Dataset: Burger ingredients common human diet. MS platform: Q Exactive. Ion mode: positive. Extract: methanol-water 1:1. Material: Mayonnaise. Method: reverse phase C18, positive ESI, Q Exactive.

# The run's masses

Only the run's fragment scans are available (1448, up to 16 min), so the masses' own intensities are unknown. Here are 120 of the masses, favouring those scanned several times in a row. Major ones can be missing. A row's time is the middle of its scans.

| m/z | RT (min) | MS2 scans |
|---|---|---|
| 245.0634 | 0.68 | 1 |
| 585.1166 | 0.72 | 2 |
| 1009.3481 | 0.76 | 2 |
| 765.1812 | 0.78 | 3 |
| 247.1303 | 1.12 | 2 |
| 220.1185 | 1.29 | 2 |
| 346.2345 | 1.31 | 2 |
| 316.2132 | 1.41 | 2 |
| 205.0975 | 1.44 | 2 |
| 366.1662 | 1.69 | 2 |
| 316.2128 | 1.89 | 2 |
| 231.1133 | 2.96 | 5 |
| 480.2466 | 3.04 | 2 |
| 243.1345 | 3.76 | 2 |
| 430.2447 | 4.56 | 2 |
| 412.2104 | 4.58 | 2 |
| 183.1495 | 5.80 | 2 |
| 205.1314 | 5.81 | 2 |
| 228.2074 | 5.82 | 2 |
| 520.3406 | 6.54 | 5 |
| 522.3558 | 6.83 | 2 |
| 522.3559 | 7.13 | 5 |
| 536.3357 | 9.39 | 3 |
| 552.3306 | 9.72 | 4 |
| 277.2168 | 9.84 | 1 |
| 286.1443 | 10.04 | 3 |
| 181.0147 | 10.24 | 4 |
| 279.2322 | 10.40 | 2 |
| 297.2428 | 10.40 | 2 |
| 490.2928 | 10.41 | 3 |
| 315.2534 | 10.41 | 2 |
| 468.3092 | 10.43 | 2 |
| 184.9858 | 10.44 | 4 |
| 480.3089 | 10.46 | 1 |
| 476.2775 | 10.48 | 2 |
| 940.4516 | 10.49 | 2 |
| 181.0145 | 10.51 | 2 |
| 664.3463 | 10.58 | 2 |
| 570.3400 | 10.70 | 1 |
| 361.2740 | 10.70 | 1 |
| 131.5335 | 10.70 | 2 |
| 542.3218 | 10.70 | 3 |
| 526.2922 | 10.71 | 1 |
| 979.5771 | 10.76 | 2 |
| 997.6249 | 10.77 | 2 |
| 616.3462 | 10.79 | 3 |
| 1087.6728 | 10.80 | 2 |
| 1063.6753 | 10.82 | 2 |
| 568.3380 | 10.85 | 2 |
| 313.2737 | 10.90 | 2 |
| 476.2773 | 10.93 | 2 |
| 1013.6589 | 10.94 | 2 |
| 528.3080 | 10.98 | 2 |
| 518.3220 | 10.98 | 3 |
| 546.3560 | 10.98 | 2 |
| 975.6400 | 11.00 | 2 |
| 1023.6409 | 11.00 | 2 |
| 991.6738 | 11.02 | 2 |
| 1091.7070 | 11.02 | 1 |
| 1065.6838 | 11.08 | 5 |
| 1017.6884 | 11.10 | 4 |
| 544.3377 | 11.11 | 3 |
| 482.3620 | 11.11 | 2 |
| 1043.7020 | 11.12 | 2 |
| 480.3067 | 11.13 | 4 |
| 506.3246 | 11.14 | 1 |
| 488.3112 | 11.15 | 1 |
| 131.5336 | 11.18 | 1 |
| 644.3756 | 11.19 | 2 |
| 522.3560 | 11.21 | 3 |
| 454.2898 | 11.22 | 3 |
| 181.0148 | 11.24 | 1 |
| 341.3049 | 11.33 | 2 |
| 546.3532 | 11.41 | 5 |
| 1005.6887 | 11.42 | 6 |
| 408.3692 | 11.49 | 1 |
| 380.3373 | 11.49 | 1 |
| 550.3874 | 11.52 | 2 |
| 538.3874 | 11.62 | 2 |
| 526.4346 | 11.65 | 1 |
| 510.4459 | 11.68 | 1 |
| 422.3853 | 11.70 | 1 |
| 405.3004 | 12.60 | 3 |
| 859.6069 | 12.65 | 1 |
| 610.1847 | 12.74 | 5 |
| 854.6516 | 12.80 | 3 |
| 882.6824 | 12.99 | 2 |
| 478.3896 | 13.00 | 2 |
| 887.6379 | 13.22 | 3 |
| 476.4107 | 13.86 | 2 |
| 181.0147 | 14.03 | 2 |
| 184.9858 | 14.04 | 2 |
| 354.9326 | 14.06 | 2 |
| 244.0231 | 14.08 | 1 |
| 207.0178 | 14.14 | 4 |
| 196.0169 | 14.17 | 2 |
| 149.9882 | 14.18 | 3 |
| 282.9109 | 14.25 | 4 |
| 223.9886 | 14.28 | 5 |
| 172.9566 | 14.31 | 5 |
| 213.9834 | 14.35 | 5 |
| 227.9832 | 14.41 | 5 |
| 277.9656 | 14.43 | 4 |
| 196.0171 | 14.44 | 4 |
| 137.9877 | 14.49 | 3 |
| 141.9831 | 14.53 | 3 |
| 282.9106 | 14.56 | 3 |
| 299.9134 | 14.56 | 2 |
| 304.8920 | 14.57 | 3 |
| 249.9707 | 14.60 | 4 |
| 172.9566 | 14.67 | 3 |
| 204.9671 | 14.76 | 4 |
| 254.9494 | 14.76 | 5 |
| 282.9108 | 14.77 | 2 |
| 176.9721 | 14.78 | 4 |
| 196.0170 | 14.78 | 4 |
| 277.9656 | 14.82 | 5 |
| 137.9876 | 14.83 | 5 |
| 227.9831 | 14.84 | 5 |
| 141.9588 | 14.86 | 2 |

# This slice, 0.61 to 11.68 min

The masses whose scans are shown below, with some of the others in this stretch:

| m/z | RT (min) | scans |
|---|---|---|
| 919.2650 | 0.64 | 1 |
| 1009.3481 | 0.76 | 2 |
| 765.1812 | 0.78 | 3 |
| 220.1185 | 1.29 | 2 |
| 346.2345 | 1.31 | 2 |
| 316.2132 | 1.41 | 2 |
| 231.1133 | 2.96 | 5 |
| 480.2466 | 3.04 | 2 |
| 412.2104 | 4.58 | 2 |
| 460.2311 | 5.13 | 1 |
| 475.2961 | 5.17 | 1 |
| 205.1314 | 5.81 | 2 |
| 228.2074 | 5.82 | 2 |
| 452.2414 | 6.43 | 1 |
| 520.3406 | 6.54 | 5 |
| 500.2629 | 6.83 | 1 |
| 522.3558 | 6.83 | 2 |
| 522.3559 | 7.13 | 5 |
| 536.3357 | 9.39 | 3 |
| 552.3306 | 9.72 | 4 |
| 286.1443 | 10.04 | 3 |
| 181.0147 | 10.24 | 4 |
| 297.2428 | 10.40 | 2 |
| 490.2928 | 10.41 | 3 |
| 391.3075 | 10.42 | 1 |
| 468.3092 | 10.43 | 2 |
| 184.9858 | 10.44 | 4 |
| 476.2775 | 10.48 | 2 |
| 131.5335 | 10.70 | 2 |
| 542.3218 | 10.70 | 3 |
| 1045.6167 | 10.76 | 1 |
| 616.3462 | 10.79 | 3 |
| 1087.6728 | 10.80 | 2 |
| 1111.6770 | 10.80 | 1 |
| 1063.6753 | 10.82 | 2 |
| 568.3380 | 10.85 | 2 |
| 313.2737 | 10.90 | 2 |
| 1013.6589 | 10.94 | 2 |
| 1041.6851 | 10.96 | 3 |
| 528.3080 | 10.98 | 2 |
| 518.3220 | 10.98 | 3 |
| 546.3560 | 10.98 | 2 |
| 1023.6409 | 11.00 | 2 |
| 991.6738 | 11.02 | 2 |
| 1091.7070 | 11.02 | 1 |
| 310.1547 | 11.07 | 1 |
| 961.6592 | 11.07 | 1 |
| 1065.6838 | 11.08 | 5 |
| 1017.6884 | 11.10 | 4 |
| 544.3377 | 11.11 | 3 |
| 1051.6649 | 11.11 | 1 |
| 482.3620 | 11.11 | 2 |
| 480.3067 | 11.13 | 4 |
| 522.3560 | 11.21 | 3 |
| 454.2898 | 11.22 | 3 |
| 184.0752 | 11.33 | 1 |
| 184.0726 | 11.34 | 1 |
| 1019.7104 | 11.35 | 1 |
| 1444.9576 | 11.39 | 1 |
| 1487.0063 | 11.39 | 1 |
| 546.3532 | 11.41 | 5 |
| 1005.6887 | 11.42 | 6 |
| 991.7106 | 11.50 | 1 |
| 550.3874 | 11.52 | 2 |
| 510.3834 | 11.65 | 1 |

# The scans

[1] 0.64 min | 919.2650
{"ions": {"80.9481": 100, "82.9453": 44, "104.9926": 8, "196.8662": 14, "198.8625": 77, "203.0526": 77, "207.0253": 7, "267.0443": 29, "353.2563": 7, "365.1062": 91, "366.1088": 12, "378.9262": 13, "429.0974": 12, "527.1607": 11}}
Best ion formula, uncertain: C44H48NaO20+.

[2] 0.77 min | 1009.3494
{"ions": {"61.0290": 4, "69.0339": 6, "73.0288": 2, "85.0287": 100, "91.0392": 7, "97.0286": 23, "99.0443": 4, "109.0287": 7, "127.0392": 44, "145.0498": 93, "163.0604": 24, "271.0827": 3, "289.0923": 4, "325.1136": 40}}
Unassigned.

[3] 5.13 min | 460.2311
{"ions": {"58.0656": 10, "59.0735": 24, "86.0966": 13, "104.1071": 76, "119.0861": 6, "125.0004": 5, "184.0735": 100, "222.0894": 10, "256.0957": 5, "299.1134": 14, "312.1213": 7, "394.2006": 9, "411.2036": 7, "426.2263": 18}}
Tentative formulas, best first: C18H39NO10P+ 0.55; C23H35NNaO7+ 0.24. The first would be C18H38NO10P as [M+H]+. Assuming C18H39NO10P+: fragments: 394.2006 C17H33NO7P+, 312.1213 C11H23NO7P+, 256.0957 C8H19NO6P+, 222.0894 C8H17NO4P+, 184.0735 C5H15NO4P+, 125.0004 C2H6O4P+, 119.0861 C9H11+, 104.1071 C5H14NO+, 86.0966 C5H12N+, 58.0656 C3H8N+.

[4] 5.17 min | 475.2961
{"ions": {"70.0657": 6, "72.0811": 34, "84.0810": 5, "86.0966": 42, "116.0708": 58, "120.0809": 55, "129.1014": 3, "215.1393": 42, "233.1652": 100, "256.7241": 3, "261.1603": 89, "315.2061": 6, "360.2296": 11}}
Best ion formula, uncertain: C22H43N4O5S+. The call may need more than this one scan.
Peak formulas, by exact mass: 360.2296 C20H30N3O3+; 315.2061 C19H27N2O2+; 261.1603 C15H21N2O2+; 233.1652 C14H21N2O+; 215.1393 C10H19N2O3+; 120.0809 C8H10N+; 116.0708 C5H10NO2+; 86.0966 C5H12N+; 84.0810 C5H10N+; 72.0811 C4H10N+; 70.0657 C4H8N+

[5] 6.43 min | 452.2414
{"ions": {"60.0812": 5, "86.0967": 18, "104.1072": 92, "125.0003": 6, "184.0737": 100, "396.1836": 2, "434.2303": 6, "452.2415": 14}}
Ion C20H39NO8P+, likely [M+H]+ of C20H38NO8P; structure open. Class: Glycerophospholipids.
Peak formulas, by exact mass: 452.2415 precursor; 434.2303 C20H37NO7P+ loss of H2O; 184.0737 C5H15NO4P+; 125.0003 C2H6O4P+; 104.1072 C5H14NO+; 86.0967 C5H12N+; 60.0812 C3H10N+

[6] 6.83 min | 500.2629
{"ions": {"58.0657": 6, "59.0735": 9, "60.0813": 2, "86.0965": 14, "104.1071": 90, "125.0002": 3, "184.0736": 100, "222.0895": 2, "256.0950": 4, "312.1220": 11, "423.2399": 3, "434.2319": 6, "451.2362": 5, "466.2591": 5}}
No confident match or formula.

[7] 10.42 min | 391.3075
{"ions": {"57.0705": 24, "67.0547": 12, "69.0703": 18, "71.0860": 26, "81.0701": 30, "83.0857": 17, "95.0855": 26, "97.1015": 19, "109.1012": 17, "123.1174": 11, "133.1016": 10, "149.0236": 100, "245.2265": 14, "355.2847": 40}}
Ion C21H43O6+, likely [M+H]+ of C21H42O6; structure open. Class: Fatty Acyls.
Peak formulas, by exact mass: 355.2847 C21H39O4+ loss of 2 H2O; 245.2265 C18H29+; 133.1016 C10H13+; 123.1174 C9H15+; 109.1012 C8H13+; 97.1015 C7H13+; 95.0855 C7H11+; 83.0857 C6H11+; 81.0701 C6H9+; 71.0860 C5H11+; 69.0703 C5H9+; 67.0547 C5H7+; 57.0705 C4H9+

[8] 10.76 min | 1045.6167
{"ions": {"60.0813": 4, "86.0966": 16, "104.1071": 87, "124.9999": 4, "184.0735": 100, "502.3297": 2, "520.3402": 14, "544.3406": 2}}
No confident match or formula.

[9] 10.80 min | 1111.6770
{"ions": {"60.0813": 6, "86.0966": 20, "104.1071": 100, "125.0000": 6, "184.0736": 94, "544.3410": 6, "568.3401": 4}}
Unassigned.

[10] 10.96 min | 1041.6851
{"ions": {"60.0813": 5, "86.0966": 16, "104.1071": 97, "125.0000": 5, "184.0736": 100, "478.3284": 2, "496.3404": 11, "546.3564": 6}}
Not annotated.

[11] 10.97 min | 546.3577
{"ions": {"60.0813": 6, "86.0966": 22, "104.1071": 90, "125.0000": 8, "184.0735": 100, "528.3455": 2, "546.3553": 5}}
LPC 20:3, C28H52NO7P, [M+H]+; lysophosphatidylcholine by its class-specific fragments.
Peak formulas, by exact mass: 546.3553 precursor; 184.0735 C5H15NO4P+; 125.0000 C2H6O4P+; 104.1071 C5H14NO+; 86.0966 C5H12N+; 60.0813 C3H10N+

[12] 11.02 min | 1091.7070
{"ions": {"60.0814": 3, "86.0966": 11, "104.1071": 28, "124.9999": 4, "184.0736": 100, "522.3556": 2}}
Comes out with scan 11, and together they fit one molecule, C28H52NO7P, as [M+H]+ there and [2M+H]+ here. A weak lead: LPC 20:3, C28H52NO7P, [2M+H]+. Another ion of the same compound would help confirm this.
Peak formulas, by exact mass: 184.0736 C5H15NO4P+; 104.1071 C5H14NO+; 86.0966 C5H12N+

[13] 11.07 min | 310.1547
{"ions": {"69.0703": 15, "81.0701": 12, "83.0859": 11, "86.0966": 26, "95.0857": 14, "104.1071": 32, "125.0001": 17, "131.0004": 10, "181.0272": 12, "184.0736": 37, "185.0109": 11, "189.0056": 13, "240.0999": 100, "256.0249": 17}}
No annotation.

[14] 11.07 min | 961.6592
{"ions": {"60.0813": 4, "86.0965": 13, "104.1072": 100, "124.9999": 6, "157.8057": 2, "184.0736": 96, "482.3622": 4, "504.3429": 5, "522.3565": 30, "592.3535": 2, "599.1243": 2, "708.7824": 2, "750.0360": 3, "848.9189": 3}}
Not annotated.

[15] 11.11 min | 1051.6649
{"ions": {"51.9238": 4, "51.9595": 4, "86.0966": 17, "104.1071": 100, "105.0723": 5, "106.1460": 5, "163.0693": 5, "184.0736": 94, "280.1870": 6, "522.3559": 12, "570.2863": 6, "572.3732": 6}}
No annotation.

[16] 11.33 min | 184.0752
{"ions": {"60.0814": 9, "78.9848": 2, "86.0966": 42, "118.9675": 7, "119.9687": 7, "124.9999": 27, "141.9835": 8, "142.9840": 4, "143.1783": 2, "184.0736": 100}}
Not annotated.

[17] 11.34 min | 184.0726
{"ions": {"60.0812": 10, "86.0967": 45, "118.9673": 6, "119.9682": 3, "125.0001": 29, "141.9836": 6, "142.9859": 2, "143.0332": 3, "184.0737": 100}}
Composition C5H15NO4P+; not identified further.
Possible structures for C5H14NO4P [M]+ (probability): Phosphocholine, C[N+](C)(C)CCOP(=O)([O-])O, p=0.47; none of these, p=0.53
Peak formulas, by exact mass: 184.0737 precursor; 125.0001 C2H6O4P+ loss of C3H9N; 86.0967 C5H12N+ loss of H3PO4; 60.0812 C3H10N+

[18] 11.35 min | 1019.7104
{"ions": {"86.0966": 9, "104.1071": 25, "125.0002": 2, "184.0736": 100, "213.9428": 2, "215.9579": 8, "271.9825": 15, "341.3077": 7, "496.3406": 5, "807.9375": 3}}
Unknown.

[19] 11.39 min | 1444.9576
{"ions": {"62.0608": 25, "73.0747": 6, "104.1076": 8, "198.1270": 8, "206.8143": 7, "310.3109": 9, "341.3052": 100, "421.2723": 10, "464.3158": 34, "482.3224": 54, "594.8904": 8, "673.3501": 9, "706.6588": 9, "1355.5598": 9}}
No confident match or formula.

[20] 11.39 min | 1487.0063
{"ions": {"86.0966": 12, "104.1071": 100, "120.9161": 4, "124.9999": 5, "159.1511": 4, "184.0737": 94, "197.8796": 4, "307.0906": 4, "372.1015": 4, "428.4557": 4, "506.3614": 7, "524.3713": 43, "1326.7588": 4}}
No confident match or formula.

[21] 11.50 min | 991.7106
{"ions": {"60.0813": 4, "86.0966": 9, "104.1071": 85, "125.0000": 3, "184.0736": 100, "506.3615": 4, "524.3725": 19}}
No confident match or formula.

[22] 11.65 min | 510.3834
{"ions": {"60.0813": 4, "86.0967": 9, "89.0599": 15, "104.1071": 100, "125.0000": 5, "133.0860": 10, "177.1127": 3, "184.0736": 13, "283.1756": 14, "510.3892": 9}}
Tentative formulas, best first: C26H56NO6S+ 0.33.

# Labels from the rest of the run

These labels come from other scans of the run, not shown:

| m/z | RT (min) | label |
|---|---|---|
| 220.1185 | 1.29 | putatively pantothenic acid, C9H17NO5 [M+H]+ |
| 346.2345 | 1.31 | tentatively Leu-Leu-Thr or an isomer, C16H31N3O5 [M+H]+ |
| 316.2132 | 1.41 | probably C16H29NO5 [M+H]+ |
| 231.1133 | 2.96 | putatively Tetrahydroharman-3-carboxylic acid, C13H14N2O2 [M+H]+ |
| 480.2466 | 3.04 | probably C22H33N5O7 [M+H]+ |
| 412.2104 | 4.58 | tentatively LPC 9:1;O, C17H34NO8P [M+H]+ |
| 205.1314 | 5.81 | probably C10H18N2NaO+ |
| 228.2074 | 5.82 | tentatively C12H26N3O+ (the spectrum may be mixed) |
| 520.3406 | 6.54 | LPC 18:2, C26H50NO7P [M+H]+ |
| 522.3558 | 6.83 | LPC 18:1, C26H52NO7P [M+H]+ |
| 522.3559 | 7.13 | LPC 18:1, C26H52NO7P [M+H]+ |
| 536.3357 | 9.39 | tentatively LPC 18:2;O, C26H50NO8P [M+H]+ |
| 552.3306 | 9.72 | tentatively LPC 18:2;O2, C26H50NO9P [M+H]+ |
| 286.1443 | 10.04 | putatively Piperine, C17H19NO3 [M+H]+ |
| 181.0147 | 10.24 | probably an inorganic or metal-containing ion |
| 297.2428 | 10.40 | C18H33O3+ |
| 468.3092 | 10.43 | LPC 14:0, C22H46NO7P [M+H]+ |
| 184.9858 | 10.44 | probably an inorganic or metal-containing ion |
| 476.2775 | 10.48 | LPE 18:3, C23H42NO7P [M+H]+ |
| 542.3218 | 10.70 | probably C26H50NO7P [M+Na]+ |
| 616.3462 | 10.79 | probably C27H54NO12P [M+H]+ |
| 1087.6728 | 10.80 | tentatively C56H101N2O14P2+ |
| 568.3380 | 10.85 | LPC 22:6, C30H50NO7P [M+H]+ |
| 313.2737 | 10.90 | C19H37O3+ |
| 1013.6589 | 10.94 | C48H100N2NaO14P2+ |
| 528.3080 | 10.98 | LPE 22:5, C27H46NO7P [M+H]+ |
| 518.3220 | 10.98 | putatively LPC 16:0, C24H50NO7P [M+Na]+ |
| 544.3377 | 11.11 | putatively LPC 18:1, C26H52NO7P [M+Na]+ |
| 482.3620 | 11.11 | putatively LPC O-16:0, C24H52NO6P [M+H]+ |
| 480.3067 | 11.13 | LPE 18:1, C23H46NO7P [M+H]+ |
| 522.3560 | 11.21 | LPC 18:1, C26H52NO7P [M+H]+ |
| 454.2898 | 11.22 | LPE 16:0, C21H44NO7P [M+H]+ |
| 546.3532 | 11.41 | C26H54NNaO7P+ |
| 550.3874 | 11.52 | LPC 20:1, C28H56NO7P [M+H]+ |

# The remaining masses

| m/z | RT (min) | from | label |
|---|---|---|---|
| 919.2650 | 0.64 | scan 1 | tentatively C44H48NaO20+ |
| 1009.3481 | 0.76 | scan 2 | unassigned |
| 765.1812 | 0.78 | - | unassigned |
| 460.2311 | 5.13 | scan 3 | unassigned |
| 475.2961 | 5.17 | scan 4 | tentatively C22H43N4O5S+ |
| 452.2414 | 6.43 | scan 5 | probably C20H38NO8P [M+H]+ |
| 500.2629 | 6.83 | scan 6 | unassigned |
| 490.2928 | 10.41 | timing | probably [M+Na]+ of the molecule that gives 468.3092 (LPC 14:0) |
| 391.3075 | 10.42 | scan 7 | probably C21H42O6 [M+H]+ |
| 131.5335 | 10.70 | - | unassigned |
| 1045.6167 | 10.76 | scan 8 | unassigned |
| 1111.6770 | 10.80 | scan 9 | unassigned |
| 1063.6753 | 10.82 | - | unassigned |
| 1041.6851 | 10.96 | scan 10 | unassigned |
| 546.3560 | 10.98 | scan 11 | LPC 20:3, C28H52NO7P [M+H]+ |
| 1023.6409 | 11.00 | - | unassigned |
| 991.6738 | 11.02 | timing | probably [2M+H]+ of the molecule that gives 518.3220 (putatively LPC 16:0) |
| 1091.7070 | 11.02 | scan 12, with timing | probably [2M+H]+ of the molecule that gives 546.3560 (LPC 20:3) |
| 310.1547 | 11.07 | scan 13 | unassigned |
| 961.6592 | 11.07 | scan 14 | unassigned |
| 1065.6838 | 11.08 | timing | probably [2M+Na]+ of the molecule that gives 544.3377 (putatively LPC 18:1) |
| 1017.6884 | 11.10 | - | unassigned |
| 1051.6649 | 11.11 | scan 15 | unassigned |
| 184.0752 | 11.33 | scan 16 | unassigned |
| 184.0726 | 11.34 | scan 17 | C5H15NO4P+ |
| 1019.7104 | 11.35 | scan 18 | unassigned |
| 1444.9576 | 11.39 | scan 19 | unassigned |
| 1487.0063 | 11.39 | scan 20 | unassigned |
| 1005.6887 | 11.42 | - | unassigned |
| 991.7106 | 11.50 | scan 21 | unassigned |
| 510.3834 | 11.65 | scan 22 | unassigned |

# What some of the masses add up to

- At 10.43 min, 2 masses probably come from one molecule, LPC 14:0 (C22H46NO7P): 468.3092 [M+H]+ and 490.2928 [M+Na]+.
- At 10.98 min, 2 masses probably come from one molecule, putatively LPC 16:0 (C24H50NO7P): 518.3220 [M+Na]+ and 991.6738 [2M+H]+.
- At 10.98 min, 2 masses probably come from one molecule, LPC 20:3 (C28H52NO7P): 546.3560 [M+H]+ and 1091.7070 [2M+H]+.
- At 11.11 min, 2 masses probably come from one molecule, putatively LPC 18:1 (C26H52NO7P): 544.3377 [M+Na]+ and 1065.6838 [2M+Na]+.